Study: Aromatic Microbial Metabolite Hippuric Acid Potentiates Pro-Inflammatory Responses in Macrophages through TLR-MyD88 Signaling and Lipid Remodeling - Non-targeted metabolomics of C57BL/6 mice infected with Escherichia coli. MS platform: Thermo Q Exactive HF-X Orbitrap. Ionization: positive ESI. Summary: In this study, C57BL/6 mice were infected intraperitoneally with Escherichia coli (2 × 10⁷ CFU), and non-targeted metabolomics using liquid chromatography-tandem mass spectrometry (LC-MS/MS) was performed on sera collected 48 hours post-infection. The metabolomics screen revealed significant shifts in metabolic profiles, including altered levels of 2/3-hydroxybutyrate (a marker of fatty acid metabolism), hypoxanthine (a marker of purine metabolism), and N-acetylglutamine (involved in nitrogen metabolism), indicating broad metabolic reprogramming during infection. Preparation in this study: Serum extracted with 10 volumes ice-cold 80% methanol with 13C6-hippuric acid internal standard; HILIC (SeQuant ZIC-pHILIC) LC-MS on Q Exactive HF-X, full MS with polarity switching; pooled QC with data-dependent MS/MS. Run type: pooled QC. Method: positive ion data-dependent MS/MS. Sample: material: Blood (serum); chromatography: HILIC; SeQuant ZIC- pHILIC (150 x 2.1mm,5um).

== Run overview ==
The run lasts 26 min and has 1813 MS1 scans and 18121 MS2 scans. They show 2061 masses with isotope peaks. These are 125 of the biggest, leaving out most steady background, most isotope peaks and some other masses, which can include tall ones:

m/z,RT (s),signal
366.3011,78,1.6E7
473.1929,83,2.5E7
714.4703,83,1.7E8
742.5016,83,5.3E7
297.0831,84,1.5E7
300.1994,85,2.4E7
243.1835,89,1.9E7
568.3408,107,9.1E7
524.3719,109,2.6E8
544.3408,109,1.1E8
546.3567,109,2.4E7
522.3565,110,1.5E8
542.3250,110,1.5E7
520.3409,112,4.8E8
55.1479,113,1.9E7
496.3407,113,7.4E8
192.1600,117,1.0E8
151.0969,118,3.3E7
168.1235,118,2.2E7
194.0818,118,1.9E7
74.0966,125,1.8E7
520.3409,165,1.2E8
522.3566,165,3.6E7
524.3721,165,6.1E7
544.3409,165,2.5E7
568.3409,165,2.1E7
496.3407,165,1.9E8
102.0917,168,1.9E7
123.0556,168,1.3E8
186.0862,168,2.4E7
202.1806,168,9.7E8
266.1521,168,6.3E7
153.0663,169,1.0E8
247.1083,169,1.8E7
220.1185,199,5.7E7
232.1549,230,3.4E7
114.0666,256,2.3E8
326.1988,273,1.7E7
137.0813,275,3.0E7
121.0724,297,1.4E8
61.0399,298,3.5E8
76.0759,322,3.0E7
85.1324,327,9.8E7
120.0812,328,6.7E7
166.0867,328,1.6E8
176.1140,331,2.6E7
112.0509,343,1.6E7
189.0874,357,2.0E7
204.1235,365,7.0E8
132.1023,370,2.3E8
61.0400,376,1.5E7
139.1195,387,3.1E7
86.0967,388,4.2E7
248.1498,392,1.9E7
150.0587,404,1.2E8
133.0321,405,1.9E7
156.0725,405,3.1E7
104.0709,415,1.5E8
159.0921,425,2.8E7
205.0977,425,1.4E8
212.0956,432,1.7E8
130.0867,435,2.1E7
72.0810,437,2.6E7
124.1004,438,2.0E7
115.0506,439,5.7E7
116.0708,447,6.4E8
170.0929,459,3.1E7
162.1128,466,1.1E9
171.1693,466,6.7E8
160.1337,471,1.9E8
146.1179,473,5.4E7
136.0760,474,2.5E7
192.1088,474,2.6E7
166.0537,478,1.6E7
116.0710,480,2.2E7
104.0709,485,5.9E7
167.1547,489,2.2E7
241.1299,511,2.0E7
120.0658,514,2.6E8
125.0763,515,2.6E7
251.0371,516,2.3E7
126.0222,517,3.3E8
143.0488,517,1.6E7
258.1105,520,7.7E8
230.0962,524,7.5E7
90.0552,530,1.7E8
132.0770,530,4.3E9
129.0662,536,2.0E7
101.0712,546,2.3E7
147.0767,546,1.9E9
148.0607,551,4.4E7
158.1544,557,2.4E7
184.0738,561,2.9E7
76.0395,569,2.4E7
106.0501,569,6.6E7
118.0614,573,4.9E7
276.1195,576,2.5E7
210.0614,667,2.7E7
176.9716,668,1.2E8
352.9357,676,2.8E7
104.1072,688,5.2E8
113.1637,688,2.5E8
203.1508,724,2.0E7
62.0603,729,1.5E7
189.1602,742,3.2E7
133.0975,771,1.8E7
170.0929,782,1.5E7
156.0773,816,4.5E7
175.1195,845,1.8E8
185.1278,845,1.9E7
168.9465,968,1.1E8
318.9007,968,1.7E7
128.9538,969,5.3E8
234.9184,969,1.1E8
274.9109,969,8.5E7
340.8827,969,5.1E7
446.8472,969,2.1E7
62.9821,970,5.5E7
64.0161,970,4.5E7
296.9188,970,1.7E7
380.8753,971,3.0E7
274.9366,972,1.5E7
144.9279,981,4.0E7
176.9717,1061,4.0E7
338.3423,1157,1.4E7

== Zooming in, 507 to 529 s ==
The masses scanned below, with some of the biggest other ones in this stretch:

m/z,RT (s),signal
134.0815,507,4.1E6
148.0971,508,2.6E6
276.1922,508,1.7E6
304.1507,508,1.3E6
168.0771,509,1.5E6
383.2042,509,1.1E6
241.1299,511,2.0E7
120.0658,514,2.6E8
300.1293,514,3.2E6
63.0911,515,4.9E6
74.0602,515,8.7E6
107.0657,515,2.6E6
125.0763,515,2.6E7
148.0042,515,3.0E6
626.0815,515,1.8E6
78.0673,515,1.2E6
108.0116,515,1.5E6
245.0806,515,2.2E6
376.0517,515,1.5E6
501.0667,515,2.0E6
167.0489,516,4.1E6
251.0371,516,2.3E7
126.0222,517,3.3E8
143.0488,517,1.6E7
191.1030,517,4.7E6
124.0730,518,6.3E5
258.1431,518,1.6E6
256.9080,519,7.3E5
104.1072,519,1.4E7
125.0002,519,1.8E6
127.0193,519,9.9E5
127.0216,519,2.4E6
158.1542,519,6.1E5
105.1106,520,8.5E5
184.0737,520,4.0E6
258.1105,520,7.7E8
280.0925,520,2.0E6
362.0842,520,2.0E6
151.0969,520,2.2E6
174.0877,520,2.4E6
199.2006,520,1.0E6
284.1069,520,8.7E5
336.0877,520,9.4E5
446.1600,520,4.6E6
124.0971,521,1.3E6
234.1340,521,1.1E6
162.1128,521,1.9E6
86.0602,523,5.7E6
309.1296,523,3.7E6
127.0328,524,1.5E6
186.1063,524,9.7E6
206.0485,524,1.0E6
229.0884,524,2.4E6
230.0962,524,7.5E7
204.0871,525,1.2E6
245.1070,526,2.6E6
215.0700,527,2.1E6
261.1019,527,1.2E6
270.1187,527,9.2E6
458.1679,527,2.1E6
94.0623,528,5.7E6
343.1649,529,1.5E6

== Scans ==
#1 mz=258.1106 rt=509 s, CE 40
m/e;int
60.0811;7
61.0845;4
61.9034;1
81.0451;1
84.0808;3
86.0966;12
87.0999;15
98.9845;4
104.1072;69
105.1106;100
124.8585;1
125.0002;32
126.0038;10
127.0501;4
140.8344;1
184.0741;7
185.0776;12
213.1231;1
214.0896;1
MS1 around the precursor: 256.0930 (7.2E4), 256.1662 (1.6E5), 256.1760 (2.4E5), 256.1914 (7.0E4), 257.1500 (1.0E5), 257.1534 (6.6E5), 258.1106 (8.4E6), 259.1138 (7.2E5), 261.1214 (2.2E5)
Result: The ion is C8H21NO6P+. Much of the strong signal is not assigned to this ion.

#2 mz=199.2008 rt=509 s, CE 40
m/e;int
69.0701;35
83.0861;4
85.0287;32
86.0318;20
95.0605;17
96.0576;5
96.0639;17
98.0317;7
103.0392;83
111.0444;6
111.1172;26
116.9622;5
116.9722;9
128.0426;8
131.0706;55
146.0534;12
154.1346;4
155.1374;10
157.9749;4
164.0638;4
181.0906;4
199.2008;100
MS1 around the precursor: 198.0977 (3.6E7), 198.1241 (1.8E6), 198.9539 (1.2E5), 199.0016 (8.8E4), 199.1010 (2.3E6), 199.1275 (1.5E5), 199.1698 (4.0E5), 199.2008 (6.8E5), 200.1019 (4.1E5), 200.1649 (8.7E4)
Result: No confident formula. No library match. The spectrum may be mixed.

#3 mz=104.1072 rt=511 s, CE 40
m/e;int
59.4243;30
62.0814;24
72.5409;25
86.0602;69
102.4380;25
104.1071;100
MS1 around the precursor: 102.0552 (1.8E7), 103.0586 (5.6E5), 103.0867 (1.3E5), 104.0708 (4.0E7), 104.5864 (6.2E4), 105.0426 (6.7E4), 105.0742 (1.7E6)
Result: Comes out with scan 1, which has this ion among its fragments, so it may be a piece broken off in the ion source. Going by this scan only: Best ion formula, uncertain: C5H14NO+. A better scan would help confirm this. Much of the strong signal is not assigned to this ion. The spectrum may be mixed.

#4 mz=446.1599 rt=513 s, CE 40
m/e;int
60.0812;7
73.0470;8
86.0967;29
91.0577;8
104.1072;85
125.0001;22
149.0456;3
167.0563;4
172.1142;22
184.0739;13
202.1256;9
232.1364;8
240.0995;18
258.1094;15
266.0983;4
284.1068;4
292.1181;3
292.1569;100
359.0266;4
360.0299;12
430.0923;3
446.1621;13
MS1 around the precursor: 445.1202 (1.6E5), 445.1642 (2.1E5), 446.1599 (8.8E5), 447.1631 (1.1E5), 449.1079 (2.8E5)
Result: Small ions: 104.1072 C5H14NO+, 86.0967 C5H12N+, 60.0812 C3H10N+. Commonly read as 104.1072 (choline), though other structures fit. No confident formula. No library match.

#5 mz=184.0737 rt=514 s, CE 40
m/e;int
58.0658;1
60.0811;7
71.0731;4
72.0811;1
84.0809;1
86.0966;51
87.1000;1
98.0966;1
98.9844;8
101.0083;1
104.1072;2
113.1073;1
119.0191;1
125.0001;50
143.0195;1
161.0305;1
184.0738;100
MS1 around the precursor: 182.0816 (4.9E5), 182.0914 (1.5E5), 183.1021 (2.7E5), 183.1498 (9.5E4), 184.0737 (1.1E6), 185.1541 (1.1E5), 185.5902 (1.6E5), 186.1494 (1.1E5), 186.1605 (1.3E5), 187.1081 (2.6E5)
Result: The ion is C5H15NO4P+.
Annotated peaks: m/z 60.0811 C3H10N+; m/z 86.0966 C5H12N+ (H3PO4 lost); m/z 98.9844 H4O4P+ (C5H11N lost); m/z 104.1072 C5H14NO+ (HPO3 lost); m/z 125.0001 C2H6O4P+ (C3H9N lost); m/z 184.0738 precursor

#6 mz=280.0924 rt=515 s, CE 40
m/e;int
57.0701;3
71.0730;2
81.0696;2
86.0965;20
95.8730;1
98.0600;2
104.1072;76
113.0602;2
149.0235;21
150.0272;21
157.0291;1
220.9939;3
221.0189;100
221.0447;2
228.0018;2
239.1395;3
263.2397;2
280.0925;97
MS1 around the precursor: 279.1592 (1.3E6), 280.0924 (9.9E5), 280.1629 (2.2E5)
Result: Glycero-3-phosphocholine, C[N+](C)(C)CCOP(=O)([O-])OCC(O)CO; C8H20NO6P, [M+Na]+. No standard was run. Likely class: Glycerophospholipids.
Annotated peaks: m/z 86.0965 C5H12N+; m/z 104.1072 C5H14NO+ choline; m/z 221.0189 C5H11NaO6P+ (piece *CCOP(=O)([O-])OCC(O)CO); m/z 280.0925 precursor
Chance of each structure for C8H20NO6P [M+Na]+: Glycero-3-phosphocholine, C[N+](C)(C)CCOP(=O)([O-])OCC(O)CO (0.95); something else (0.05)

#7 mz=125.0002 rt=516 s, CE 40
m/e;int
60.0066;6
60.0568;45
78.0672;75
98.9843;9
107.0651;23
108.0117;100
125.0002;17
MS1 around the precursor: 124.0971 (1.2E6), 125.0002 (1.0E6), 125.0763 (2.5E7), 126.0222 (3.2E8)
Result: Appears at about the same time as scan 1, whose fragments include this mass, so it may be a piece broken off in the ion source. From this scan alone: The ion is C2H6O4P+. May be an in-source fragment. Much of the strong signal is not assigned to this ion. The spectrum may be mixed.

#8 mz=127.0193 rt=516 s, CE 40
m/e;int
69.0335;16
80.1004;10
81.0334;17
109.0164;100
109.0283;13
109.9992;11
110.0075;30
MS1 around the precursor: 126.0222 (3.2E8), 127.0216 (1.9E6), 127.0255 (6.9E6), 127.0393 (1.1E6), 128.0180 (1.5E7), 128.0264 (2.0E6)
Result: Small ions: 81.0334 C5H5O+, 69.0335 C4H5O+. No confident formula. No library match. The spectrum may be mixed.

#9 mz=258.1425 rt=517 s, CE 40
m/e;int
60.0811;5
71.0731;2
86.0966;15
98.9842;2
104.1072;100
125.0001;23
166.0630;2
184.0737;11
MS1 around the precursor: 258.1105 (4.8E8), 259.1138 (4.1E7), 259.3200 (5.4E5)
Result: Small ions: 104.1072 C5H14NO+, 86.0966 C5H12N+, 60.0811 C3H10N+. Commonly read as 104.1072 (choline), though other structures fit. No confident formula. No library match. The spectrum may be mixed.

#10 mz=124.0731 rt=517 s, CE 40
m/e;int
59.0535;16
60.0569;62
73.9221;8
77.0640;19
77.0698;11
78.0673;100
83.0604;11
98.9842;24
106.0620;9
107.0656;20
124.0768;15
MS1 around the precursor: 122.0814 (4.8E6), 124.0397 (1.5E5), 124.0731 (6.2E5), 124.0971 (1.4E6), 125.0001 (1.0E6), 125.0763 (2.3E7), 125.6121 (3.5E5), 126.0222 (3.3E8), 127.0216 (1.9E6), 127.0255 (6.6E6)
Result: Precursor loses CH2O2 to 78.0673, CH2O2 + H2O to 60.0569. Small ions: 83.0604 C4H7N2+. No confident formula. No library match. The spectrum may be mixed.

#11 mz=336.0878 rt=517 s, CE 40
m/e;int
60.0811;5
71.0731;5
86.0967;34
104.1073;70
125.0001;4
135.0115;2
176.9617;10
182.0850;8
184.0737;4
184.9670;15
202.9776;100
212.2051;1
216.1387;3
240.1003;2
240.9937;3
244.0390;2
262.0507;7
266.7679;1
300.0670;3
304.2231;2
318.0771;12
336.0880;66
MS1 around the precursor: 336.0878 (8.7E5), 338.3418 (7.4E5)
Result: Precursor loses H2O to 318.0771. Small ions: 104.1073 C5H14NO+, 86.0967 C5H12N+. Commonly read as 104.1073 (choline), though other structures fit. Tentative formulas, best first: C14H19NNaO5S+ 0.15. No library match.

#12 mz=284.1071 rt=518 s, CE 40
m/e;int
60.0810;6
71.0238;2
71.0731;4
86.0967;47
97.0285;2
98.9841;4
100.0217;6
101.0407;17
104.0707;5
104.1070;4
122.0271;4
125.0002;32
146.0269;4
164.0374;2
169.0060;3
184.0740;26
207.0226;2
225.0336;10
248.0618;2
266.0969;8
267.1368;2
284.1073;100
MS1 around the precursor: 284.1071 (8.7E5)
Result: Precursor loses H2O to 266.0969, C3H9N to 225.0336. Small ions: 104.1070 C5H14NO+, 104.0707 C4H10NO2+, 97.0285 C5H5O2+, 86.0967 C5H12N+, 60.0810 C3H10N+. No confident formula. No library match.

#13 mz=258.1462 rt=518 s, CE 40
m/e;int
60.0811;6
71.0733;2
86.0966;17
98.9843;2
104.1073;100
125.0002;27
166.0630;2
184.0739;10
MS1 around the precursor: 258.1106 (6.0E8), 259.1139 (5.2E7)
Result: Small ions: 104.1073 C5H14NO+, 86.0966 C5H12N+, 60.0811 C3H10N+. Commonly read as 104.1073 (choline), though other structures fit. No confident formula. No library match. The spectrum may be mixed.

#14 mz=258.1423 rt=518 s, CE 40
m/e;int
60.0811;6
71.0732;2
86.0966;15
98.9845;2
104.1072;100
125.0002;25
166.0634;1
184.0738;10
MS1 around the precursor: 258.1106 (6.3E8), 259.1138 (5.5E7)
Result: Small ions: 104.1072 C5H14NO+, 86.0966 C5H12N+, 60.0811 C3H10N+. Commonly read as 104.1072 (choline), though other structures fit. No confident formula. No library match. The spectrum may be mixed.

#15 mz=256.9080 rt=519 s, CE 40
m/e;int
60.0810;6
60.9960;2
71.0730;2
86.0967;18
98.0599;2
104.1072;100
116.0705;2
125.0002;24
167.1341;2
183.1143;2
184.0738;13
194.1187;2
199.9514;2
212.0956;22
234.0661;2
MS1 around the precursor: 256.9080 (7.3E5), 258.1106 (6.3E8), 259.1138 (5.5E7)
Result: No confident formula. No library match.

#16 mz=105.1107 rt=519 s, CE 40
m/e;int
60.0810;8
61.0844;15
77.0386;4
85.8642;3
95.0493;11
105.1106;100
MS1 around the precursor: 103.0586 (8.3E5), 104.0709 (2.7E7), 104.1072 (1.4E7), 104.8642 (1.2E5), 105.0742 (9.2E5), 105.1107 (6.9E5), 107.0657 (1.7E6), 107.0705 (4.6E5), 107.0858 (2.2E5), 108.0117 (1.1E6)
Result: Best ion formula, uncertain: C5H14NO+. What was isolated is the M+1 isotope of that ion. The spectrum may be mixed.

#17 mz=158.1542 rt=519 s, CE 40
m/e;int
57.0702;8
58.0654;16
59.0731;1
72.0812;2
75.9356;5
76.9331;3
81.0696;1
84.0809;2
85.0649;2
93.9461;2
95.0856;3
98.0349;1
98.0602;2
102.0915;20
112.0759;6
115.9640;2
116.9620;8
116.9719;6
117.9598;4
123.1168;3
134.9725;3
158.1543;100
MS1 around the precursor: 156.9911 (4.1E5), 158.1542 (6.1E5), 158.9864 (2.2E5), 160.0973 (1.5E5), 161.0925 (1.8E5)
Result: The ion is C9H20NO+.
Annotated peaks: m/z 57.0702 C4H9+; m/z 58.0654 C3H8N+; m/z 72.0812 C4H10N+ (C5H10O lost); m/z 81.0696 C6H9+; m/z 84.0809 C5H10N+ (C4H10O lost); m/z 85.0649 C5H9O+ (C4H11N lost); m/z 95.0856 C7H11+; m/z 102.0915 C5H12NO+ (C4H8 lost); m/z 123.1168 C9H15+ (H2O + NH3 lost); m/z 158.1543 precursor

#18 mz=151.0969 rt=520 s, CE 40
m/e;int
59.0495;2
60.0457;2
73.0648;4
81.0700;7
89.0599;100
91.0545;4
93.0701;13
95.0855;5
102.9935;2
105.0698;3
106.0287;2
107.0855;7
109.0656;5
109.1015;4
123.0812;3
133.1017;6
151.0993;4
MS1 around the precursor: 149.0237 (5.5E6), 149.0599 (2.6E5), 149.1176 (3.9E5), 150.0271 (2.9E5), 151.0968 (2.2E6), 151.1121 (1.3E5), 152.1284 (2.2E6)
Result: Ion C6H15O4+, likely [M+H]+ of C6H14O4; structure open. Likely class: Organooxygen compounds.
Annotated peaks: m/z 73.0648 C4H9O+ (C2H6O3 lost); m/z 89.0599 C4H9O2+ (C2H6O2 lost)
Chance of each structure for C6H14O4 [M+H]+: Triethylene glycol, OCCOCCOCCO (0.52); something else (0.48)

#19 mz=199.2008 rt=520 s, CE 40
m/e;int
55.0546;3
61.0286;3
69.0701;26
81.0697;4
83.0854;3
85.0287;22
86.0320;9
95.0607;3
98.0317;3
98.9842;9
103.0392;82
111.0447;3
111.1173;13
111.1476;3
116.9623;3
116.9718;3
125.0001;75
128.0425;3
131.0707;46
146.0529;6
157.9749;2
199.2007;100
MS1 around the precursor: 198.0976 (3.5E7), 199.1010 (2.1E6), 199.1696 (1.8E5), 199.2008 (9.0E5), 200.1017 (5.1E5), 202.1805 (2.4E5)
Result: No confident formula. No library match. The spectrum may be mixed.

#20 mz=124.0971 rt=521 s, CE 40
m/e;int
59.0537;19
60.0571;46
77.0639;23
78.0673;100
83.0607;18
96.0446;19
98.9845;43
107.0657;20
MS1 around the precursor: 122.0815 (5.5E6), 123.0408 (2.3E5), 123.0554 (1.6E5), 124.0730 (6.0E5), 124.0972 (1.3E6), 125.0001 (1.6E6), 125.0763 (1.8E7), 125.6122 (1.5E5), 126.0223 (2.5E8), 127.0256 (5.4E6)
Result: No confident formula. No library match.

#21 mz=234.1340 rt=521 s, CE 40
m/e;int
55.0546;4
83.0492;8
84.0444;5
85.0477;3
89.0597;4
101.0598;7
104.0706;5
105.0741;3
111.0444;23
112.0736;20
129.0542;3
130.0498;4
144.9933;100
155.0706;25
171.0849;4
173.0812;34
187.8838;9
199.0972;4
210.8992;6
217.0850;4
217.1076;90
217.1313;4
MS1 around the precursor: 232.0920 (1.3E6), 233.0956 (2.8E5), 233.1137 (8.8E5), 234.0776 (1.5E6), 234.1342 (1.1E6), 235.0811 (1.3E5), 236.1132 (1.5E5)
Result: The ion is C10H20NO5+. The spectrum may be mixed.
Annotated peaks: m/z 55.0546 C4H7+; m/z 83.0492 C5H7O+; m/z 89.0597 C4H9O2+; m/z 101.0598 C5H9O2+; m/z 111.0444 C6H7O2+; m/z 155.0706 C8H11O3+; m/z 173.0812 C8H13O4+ (C2H7NO lost); m/z 217.1076 C10H17O5+ (NH3 lost)

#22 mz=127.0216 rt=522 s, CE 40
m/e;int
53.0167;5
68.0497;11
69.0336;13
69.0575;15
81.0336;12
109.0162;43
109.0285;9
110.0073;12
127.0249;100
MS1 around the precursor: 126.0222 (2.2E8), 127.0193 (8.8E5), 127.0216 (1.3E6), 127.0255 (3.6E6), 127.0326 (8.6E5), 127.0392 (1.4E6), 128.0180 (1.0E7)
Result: Small ions: 81.0336 C5H5O+, 69.0336 C4H5O+. No confident formula. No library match. The spectrum may be mixed.

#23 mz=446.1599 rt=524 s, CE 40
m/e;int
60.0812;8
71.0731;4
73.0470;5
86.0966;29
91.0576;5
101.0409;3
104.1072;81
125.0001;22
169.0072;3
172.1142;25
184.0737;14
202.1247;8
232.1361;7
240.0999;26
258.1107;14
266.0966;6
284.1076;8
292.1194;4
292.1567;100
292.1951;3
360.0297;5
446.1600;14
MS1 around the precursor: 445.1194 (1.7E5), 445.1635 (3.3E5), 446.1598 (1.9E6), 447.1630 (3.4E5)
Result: Small ions: 104.1072 C5H14NO+, 86.0966 C5H12N+, 60.0812 C3H10N+. Commonly read as 104.1072 (choline), though other structures fit. No confident formula. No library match.

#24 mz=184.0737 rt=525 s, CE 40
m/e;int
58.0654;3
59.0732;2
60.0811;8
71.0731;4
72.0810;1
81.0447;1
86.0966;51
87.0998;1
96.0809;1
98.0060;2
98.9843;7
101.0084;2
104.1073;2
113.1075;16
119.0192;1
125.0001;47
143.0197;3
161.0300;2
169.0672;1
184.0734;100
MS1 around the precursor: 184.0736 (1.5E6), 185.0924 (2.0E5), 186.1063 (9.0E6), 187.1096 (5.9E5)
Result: The ion is C5H15NO4P+.
Annotated peaks: m/z 58.0654 C3H8N+; m/z 60.0811 C3H10N+; m/z 86.0966 C5H12N+ (H3PO4 lost); m/z 98.9843 H4O4P+ (C5H11N lost); m/z 125.0001 C2H6O4P+ (C3H9N lost); m/z 184.0734 precursor

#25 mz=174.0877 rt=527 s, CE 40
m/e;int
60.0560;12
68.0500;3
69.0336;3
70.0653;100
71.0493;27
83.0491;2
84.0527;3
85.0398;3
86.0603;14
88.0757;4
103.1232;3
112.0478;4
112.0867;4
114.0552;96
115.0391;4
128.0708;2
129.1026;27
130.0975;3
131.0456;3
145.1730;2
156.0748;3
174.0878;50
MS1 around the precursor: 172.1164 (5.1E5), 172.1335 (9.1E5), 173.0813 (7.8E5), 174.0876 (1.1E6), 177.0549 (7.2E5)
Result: [M+H]+ of C6H11N3O3; best candidate, uncertain: 2-oxoarginine, N=C(N)NCCCC(=O)C(=O)O. Likely class: Carboxylic acids and derivatives.
Annotated peaks: m/z 70.0653 C4H8N+; m/z 71.0493 C4H7O+; m/z 86.0603 C4H8NO+ (C2H4N2O2 lost); m/z 88.0757 C4H10NO+ (C2H2N2O2 lost); m/z 114.0552 C5H8NO2+ (CH4N2O lost); m/z 115.0391 C5H7O3+ (CH5N3 lost); m/z 174.0878 precursor
Chance of each structure for C6H11N3O3 [M+H]+: 2-oxoarginine, N=C(N)NCCCC(=O)C(=O)O (0.68); something else (0.32)

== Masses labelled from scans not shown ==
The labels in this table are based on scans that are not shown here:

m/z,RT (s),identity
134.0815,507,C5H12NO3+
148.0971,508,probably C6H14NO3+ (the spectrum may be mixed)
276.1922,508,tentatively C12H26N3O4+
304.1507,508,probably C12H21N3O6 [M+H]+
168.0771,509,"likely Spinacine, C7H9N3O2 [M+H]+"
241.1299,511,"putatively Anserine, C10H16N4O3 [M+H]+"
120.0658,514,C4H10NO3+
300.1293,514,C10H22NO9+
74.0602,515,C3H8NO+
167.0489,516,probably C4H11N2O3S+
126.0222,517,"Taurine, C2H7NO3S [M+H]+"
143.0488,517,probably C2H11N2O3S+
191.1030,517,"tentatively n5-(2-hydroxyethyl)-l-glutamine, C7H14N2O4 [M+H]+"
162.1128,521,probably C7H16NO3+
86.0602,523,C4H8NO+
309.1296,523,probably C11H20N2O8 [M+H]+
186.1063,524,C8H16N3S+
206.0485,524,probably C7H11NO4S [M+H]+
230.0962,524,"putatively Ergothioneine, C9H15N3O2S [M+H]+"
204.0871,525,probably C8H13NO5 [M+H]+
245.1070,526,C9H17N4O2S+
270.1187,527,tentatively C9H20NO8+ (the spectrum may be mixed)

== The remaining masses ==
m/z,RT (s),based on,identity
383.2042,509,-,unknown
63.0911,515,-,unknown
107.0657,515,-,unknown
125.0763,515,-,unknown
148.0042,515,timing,probably [M+Na]+ of the molecule that gives 126.0222 (Taurine)
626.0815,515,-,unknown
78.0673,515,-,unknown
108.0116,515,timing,probably [M+H-H2O]+ of the molecule that gives 126.0222 (Taurine)
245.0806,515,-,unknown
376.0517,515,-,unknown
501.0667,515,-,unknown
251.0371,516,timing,probably [2M+H]+ of the molecule that gives 126.0222 (Taurine)
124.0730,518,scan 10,unknown
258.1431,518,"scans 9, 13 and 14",unknown
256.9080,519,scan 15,unknown
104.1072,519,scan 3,tentatively C5H14NO+ (the spectrum may be mixed)
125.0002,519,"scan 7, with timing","C2H6O4P+, probably an in-source fragment of the molecule that gives 184.0737 (C5H15NO4P+)"
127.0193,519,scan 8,unknown
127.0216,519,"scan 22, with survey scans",probably an isotope peak of 126.0222
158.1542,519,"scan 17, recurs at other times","C9H20NO+ (perhaps background, or a peak's tail)"
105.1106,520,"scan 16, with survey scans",probably an isotope peak of 104.1072
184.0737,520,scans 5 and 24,C5H15NO4P+
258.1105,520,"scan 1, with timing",probably [M+H]+ of the molecule that gives 280.0925 (Glycero-3-phosphocholine)
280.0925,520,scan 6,"Glycero-3-phosphocholine, C8H20NO6P [M+Na]+"
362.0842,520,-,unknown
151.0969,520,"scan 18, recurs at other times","probably C6H14O4 [M+H]+ (perhaps background, or a peak's tail)"
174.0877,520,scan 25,"tentatively 2-oxoarginine, C6H11N3O3 [M+H]+"
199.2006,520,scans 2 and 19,unknown
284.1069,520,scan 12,unknown
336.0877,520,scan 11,unknown
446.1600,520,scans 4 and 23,unknown
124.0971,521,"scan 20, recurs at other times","unknown (perhaps background, or a peak's tail)"
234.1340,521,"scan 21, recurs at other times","C10H20NO5+ (the spectrum may be mixed) (perhaps background, or a peak's tail)"
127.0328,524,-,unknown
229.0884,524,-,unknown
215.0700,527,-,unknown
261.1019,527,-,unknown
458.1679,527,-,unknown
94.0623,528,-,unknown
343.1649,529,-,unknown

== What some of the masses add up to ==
- At 517 s, 4 masses probably come from one molecule, Taurine (C2H7NO3S): 126.0222 [M+H]+, 148.0042 [M+Na]+, 108.0116 [M+H-H2O]+ and 251.0371 [2M+H]+.
- At 520 s, 2 masses probably come from one molecule, Glycero-3-phosphocholine (C8H20NO6P): 280.0925 [M+Na]+ and 258.1105 [M+H]+.